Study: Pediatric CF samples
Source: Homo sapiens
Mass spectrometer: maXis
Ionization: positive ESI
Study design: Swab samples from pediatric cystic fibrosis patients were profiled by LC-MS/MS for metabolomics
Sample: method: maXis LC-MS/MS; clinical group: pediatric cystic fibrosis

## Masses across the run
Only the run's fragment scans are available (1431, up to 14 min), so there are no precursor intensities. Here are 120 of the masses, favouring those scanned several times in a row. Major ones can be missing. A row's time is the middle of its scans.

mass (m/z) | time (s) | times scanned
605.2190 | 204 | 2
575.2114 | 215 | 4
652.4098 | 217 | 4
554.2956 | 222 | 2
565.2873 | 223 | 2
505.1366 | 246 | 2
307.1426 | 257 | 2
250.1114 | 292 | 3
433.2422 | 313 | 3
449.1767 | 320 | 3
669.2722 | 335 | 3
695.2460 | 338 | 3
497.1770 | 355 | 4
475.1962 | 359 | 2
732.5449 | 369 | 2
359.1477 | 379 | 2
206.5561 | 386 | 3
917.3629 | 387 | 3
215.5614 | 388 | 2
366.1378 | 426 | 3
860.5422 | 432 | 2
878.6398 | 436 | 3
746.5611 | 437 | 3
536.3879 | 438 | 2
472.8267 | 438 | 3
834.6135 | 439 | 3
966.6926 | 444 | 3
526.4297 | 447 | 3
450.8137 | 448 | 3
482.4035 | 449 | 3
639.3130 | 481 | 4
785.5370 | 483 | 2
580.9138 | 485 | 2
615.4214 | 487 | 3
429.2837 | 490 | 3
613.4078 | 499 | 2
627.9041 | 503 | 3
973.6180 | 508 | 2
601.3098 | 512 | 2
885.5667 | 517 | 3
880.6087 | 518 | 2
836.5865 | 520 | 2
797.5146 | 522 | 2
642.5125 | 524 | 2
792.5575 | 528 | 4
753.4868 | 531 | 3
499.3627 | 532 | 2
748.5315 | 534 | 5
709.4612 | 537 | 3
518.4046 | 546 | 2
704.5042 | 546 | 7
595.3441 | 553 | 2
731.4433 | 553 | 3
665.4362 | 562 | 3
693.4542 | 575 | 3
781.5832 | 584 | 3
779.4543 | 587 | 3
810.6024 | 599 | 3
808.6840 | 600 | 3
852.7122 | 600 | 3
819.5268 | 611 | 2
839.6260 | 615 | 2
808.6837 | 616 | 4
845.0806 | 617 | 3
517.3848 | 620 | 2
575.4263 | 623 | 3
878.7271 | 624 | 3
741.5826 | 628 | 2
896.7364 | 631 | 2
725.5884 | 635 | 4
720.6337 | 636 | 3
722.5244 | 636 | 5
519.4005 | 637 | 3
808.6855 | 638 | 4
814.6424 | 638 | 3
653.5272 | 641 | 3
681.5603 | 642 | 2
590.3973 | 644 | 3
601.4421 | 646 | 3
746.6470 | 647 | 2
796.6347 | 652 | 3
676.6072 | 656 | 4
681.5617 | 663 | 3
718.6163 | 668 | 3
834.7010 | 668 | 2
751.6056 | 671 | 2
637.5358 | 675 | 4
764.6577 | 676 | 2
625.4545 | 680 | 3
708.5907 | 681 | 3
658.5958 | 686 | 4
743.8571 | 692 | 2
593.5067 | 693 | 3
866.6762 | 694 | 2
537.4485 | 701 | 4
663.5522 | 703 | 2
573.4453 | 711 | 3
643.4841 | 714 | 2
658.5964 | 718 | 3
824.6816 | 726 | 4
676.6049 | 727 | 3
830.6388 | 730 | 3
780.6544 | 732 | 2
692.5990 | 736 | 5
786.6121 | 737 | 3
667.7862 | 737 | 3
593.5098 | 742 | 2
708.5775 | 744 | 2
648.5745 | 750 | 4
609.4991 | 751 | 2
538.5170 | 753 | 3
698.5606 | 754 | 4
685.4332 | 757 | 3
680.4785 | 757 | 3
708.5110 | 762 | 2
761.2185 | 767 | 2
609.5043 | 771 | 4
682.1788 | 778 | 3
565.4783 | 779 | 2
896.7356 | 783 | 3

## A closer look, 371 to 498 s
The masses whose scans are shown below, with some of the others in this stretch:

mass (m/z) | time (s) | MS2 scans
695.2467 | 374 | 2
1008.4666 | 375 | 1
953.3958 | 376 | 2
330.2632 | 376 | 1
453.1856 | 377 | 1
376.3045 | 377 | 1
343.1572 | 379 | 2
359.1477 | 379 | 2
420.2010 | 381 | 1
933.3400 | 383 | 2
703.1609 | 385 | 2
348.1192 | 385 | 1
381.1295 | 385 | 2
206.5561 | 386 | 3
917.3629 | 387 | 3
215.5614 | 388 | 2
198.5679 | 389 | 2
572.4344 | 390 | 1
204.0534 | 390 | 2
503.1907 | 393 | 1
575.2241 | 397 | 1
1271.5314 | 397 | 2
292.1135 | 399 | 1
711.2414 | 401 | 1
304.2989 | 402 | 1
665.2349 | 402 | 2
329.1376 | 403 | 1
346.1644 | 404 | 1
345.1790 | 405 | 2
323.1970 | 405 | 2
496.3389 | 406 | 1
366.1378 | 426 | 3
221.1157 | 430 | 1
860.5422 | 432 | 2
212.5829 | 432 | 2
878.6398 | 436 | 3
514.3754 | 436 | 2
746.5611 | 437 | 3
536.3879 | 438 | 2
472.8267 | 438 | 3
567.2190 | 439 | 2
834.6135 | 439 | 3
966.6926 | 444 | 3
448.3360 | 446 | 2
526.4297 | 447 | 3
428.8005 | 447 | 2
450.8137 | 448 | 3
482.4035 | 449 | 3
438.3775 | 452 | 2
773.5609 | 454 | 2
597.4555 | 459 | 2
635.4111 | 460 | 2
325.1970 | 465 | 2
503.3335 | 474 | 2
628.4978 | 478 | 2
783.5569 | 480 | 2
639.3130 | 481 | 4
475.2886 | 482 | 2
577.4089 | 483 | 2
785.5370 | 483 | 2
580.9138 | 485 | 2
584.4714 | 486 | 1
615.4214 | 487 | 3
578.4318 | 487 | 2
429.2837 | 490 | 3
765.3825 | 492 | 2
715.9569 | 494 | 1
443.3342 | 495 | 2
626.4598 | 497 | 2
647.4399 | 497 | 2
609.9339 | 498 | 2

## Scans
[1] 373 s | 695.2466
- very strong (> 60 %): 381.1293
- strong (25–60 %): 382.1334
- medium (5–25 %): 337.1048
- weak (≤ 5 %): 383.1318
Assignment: Formula candidates: C28H43N2O18+ 0.09.

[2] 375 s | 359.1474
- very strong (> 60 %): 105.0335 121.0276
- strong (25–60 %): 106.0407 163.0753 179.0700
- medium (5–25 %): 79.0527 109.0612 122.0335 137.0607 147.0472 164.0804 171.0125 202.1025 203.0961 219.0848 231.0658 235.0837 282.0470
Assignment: Likely formula C20H22O6 ([M+H]+, ion C20H23O6+). (p = 0.89). Class: Benzene and substituted derivatives.
Fragment ions: 105.0335 C7H5O+; 106.0407 C7H6O+•; 121.0276 C7H5O2+; 163.0753 C10H11O2+; 179.0700 C10H11O3+; 219.0848 C9H15O6+

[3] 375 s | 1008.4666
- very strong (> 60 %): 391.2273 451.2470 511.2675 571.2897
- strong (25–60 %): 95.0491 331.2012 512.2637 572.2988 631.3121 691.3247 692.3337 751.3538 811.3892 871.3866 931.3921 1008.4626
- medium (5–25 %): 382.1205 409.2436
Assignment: Tentative composition C46H74NO23+. This ion alone may not settle the call. (p = 0.55).
Fragment ions: 95.0491 C6H7O+; 382.1205 C28H16NO+; 391.2273 C26H31O3+; 409.2436 C19H37O9+; 451.2470 C28H35O5+; 511.2675 C30H39O7+; 512.2637 C29H38NO7+; 571.2897 C32H43O9+; 572.2988 C32H44O9+•; 692.3337 C28H54NO18+; 1008.4626 C46H74NO23+ precursor

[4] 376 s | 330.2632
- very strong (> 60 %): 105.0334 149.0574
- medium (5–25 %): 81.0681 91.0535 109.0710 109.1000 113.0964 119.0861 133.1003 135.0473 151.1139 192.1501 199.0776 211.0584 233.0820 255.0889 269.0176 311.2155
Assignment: Tentative composition C18H36NO4+. Some main peaks are unassigned, so the spectrum may be mixed.

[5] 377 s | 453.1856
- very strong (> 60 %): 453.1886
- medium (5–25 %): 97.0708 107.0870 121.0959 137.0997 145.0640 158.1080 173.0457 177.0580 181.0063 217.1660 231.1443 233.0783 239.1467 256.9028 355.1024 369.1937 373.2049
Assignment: Tentative composition C24H30NaO7+. This ion alone may not settle the call.

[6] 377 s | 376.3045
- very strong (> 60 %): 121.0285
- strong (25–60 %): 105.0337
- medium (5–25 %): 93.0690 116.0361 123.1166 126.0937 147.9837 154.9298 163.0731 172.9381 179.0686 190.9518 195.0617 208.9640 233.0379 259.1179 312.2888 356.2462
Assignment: Tentative composition C20H42NO5+. (p = 0.54).
Fragment ions: 93.0690 C7H9+; 105.0337 C7H5O+; 121.0285 C7H5O2+; 123.1166 C9H15+; 312.2888 C19H38NO2+

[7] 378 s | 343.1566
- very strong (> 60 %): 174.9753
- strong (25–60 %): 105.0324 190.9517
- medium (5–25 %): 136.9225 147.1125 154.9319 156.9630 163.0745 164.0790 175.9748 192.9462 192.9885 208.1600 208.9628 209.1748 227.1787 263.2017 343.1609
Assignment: Small ions: 147.1125 C6H15N2O2+.

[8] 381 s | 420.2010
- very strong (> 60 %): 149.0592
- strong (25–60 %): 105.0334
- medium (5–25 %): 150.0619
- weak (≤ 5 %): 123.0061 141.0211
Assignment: Likely 2-[2-[2-(2-benzoyloxyethoxy)ethoxy]ethoxy]ethyl benzoate, O=C(OCCOCCOCCOCCOC(=O)c1ccccc1)c1ccccc1 (C22H26O7, [M+NH4]+). (p = 0.75). Class: Benzene and substituted derivatives.
Ranked candidates for C22H26O7 [M+NH4]+: 2-[2-[2-(2-benzoyloxyethoxy)ethoxy]ethoxy]ethyl benzoate, O=C(OCCOCCOCCOCCOC(=O)c1ccccc1)c1ccccc1 (0.75); something else (0.25)
Fragment ions: 105.0334 C7H5O+ benzoyl; 149.0592 C9H9O2+ (*CCOC(=O)c1ccccc1)

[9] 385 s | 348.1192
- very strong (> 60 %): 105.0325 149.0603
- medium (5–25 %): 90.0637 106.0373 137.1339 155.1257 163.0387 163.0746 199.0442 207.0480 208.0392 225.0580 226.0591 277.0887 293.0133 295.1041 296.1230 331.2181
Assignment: Tentative composition C19H19NNaO4+.

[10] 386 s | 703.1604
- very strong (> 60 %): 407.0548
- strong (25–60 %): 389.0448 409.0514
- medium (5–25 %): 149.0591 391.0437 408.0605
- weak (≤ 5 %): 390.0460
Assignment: Formula candidates: C28H32FN2O18+ 0.87; C28H35N2O17S+ 0.11.

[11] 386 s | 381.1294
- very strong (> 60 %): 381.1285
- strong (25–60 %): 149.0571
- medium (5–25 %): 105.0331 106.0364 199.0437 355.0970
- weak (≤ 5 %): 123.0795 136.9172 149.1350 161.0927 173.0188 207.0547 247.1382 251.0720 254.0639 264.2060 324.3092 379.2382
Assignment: Likely Triethylene glycol dibenzoate, O=C(OCCOCCOCCOC(=O)c1ccccc1)c1ccccc1 (C20H22O6, [M+Na]+). (p = 0.83).
Ranked candidates for C20H22O6 [M+Na]+: Triethylene glycol dibenzoate, O=C(OCCOCCOCCOC(=O)c1ccccc1)c1ccccc1 (0.83); something else (0.17)
Fragment ions: 105.0331 C7H5O+ benzoyl; 123.0795 C8H11O+; 149.0571 C7H10NaO2+; 161.0927 C9H14NaO+; 381.1285 C20H22NaO6+ precursor

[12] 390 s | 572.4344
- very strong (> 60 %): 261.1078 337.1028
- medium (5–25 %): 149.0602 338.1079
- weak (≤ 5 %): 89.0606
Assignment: Tentative composition C28H62NO10+. The call may need more than this one scan. Some main peaks are unassigned, so the spectrum may be mixed.

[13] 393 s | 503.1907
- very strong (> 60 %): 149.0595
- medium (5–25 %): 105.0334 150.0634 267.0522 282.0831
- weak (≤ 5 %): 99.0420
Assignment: Likely formula C26H30O10 ([M+H]+, ion C26H31O10+). (p = 0.76).
Ranked candidates for C26H30O10 [M+H]+: O=C(CCC(=O)OCCOCCOC(=O)c1ccccc1)OCCOCCOC(=O)c1ccccc1 (in silico) (0.15); something else (0.85)
Fragment ions: 105.0334 C7H5O+; 149.0595 C9H9O2+

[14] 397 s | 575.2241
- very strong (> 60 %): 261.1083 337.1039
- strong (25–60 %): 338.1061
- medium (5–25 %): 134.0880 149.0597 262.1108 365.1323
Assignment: Tentative composition C31H36NaO9+. (p = 0.60).
Fragment ions: 149.0597 C9H9O2+; 261.1083 C13H18NaO4+; 337.1039 C18H18NaO5+

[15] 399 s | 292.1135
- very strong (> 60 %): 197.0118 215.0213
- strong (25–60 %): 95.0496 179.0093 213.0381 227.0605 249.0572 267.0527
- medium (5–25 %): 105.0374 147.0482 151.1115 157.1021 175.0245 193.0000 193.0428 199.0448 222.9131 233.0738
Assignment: Small ions: 151.1115 C10H15O+, 95.0496 C6H7O+.

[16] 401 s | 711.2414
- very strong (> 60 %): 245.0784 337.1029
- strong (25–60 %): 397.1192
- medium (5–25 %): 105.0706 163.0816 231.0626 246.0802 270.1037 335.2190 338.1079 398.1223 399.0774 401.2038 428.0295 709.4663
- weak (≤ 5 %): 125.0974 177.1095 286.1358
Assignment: Tentative composition C38H40NaO12+. This scan alone may not settle the call. (p = 0.76).
Fragment ions: 105.0706 C8H9+; 231.0626 C11H12NaO4+; 245.0784 C12H14NaO4+; 337.1029 C18H18NaO5+; 397.1192 C27H18NaO2+

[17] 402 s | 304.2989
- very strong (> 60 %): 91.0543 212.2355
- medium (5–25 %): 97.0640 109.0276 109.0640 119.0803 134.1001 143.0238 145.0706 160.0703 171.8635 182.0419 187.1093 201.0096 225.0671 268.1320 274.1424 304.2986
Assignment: Ion formula C21H38N+; adduct and structure open. (p = 0.98).
Fragment ions: 91.0543 C7H7+; 304.2986 C21H38N+ precursor

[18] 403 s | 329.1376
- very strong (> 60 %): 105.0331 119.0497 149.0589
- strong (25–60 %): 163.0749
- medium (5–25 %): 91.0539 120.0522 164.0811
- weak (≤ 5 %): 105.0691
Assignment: Likely formula C19H20O5 ([M+H]+, ion C19H21O5+). This scan alone may not settle the call. (p = 0.82).
Fragment ions: 91.0539 C7H7+; 105.0331 C7H5O+; 105.0691 C8H9+; 119.0497 C8H7O+; 149.0589 C9H9O2+; 163.0749 C10H11O2+

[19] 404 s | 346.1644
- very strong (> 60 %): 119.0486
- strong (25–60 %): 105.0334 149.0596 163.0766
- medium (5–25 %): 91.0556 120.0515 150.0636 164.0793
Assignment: Elutes with scan 18, and together they fit one molecule, C19H20O5, as [M+H]+ there and [M+NH4]+ here. So this ion is probably C19H24NO5+.
Fragment ions: 105.0334 C7H5O+; 119.0486 C8H7O+; 149.0596 C9H9O2+

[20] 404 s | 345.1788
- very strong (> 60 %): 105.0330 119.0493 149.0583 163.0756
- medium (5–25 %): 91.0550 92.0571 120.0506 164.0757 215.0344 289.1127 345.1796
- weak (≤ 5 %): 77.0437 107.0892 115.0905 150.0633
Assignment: Likely formula C15H31O5P ([M+Na]+, ion C15H31NaO5P+). (p = 0.74). Class: Organic phosphonic acids and derivatives. This ion alone may not settle the call.
Fragment ions: 105.0330 C7H5O+; 119.0493 C8H7O+; 149.0583 C9H9O2+; 163.0756 C10H11O2+; 345.1796 C15H31NaO5P+ precursor

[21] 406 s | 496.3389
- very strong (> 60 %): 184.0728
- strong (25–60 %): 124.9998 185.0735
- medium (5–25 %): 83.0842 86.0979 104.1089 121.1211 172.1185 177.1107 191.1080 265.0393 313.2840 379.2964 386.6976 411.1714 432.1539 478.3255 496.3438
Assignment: Ion formula C24H51NO7P+; adduct and structure open. (p = 1.00). Class: Glycerophospholipids.
Fragment ions: 124.9998 C2H6O4P+; 184.0728 C5H15NO4P+; 379.2964 C20H44O4P+; 478.3255 C24H49NO6P+; 496.3438 C24H51NO7P+ precursor

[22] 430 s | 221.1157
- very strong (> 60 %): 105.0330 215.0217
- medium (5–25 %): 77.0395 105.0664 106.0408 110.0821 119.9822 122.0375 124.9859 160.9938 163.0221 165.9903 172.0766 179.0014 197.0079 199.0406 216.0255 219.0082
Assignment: Likely formula C13H16O3 ([M+H]+, ion C13H17O3+). Some main peaks are unassigned, so the spectrum may be mixed.

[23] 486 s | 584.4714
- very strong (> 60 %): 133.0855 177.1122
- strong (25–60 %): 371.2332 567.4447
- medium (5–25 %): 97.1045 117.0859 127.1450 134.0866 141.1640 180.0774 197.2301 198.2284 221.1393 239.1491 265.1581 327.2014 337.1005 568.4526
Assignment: Ion formula C30H66NO9+; adduct and structure open. (p = 0.99). Class: Organooxygen compounds.
Fragment ions: 133.0855 C6H13O3+; 141.1640 C10H21+; 177.1122 C8H17O4+; 180.0774 C10H12O3+•; 221.1393 C13H19NO2+•; 239.1491 C10H23O6+; 327.2014 C14H31O8+; 567.4447 C30H63O9+

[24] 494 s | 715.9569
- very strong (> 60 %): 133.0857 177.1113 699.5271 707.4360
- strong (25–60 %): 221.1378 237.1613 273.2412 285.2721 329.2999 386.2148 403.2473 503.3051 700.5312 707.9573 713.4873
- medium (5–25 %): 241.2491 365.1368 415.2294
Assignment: Small ions: 133.0857 C6H13O3+.

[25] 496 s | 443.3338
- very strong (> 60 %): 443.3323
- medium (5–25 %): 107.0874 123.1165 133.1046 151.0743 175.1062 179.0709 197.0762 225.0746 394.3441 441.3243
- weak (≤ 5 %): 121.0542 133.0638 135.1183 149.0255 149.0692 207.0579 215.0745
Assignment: Small ions: 123.1165 C9H15+.

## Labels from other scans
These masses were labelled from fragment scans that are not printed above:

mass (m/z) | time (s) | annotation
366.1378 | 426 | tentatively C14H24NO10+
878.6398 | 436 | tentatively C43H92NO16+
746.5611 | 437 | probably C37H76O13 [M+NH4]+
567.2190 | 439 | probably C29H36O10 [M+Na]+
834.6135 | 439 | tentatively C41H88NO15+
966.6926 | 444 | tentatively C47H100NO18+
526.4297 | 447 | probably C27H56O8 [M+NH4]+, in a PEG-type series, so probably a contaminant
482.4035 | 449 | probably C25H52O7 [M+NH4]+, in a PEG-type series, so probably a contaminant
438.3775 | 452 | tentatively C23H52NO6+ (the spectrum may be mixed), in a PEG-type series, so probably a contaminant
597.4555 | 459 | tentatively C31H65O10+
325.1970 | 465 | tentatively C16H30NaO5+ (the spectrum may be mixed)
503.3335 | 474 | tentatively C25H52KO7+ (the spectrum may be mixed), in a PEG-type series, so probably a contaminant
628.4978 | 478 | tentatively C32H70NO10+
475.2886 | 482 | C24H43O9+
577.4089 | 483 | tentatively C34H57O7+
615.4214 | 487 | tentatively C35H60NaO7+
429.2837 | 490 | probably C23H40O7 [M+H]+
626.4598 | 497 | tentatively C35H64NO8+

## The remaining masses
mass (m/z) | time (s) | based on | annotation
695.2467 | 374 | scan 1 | no label
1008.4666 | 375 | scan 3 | tentatively C46H74NO23+
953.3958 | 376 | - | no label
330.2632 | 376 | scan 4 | tentatively C18H36NO4+ (the spectrum may be mixed)
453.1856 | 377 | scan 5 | tentatively C24H30NaO7+
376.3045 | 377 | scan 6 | tentatively C20H42NO5+
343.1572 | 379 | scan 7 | no label
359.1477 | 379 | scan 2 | probably C20H22O6 [M+H]+
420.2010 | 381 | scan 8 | likely 2-[2-[2-(2-benzoyloxyethoxy)ethoxy]ethoxy]ethyl benzoate, C22H26O7 [M+NH4]+, usually a lab contaminant
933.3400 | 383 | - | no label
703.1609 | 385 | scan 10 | no label
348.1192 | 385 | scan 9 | tentatively C19H19NNaO4+
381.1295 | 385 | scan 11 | likely Triethylene glycol dibenzoate, C20H22O6 [M+Na]+, usually a lab contaminant
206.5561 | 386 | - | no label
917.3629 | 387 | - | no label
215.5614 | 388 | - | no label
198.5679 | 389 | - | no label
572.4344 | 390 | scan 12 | tentatively C28H62NO10+ (the spectrum may be mixed)
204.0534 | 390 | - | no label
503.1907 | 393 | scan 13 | probably C26H30O10 [M+H]+
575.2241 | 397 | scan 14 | tentatively C31H36NaO9+
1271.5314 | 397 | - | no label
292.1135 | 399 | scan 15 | no label
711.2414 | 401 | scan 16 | tentatively C38H40NaO12+
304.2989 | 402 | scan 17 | C21H38N+
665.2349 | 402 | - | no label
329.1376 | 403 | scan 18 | probably C19H20O5 [M+H]+
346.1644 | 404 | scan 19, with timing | probably [M+NH4]+ of the molecule that gives 329.1376 (C19H20O5)
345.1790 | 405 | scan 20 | probably C15H31O5P [M+Na]+
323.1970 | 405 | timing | probably [M+H]+ of the molecule that gives 345.1790 (C15H31O5P)
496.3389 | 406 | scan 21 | C24H51NO7P+
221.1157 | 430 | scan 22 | probably C13H16O3 [M+H]+ (the spectrum may be mixed)
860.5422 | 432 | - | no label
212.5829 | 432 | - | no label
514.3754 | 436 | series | likely an ethoxylated polymer, one of a series with steps of C2H4O
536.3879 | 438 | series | likely an ethoxylated polymer, one of a series with steps of C2H4O
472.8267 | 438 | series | likely an ethoxylated polymer, one of a series with steps of C2H4O
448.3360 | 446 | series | likely an ethoxylated polymer, one of a series with steps of C2H4O
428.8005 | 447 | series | likely an ethoxylated polymer, one of a series with steps of C2H4O
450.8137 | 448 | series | likely an ethoxylated polymer, one of a series with steps of C2H4O
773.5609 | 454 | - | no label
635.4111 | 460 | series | likely an ethoxylated polymer, one of a series with steps of C2H4O
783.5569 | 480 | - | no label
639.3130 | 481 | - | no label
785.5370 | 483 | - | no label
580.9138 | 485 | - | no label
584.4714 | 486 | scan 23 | C30H66NO9+
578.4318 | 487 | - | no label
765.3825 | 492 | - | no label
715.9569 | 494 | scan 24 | no label
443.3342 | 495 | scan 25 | no label
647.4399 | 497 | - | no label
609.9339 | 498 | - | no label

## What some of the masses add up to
- At 403 s, 2 masses probably come from one molecule, C19H20O5: 329.1376 [M+H]+ and 346.1644 [M+NH4]+.
- At 405 s, 2 masses probably come from one molecule, C15H31O5P: 345.1790 [M+Na]+ and 323.1970 [M+H]+.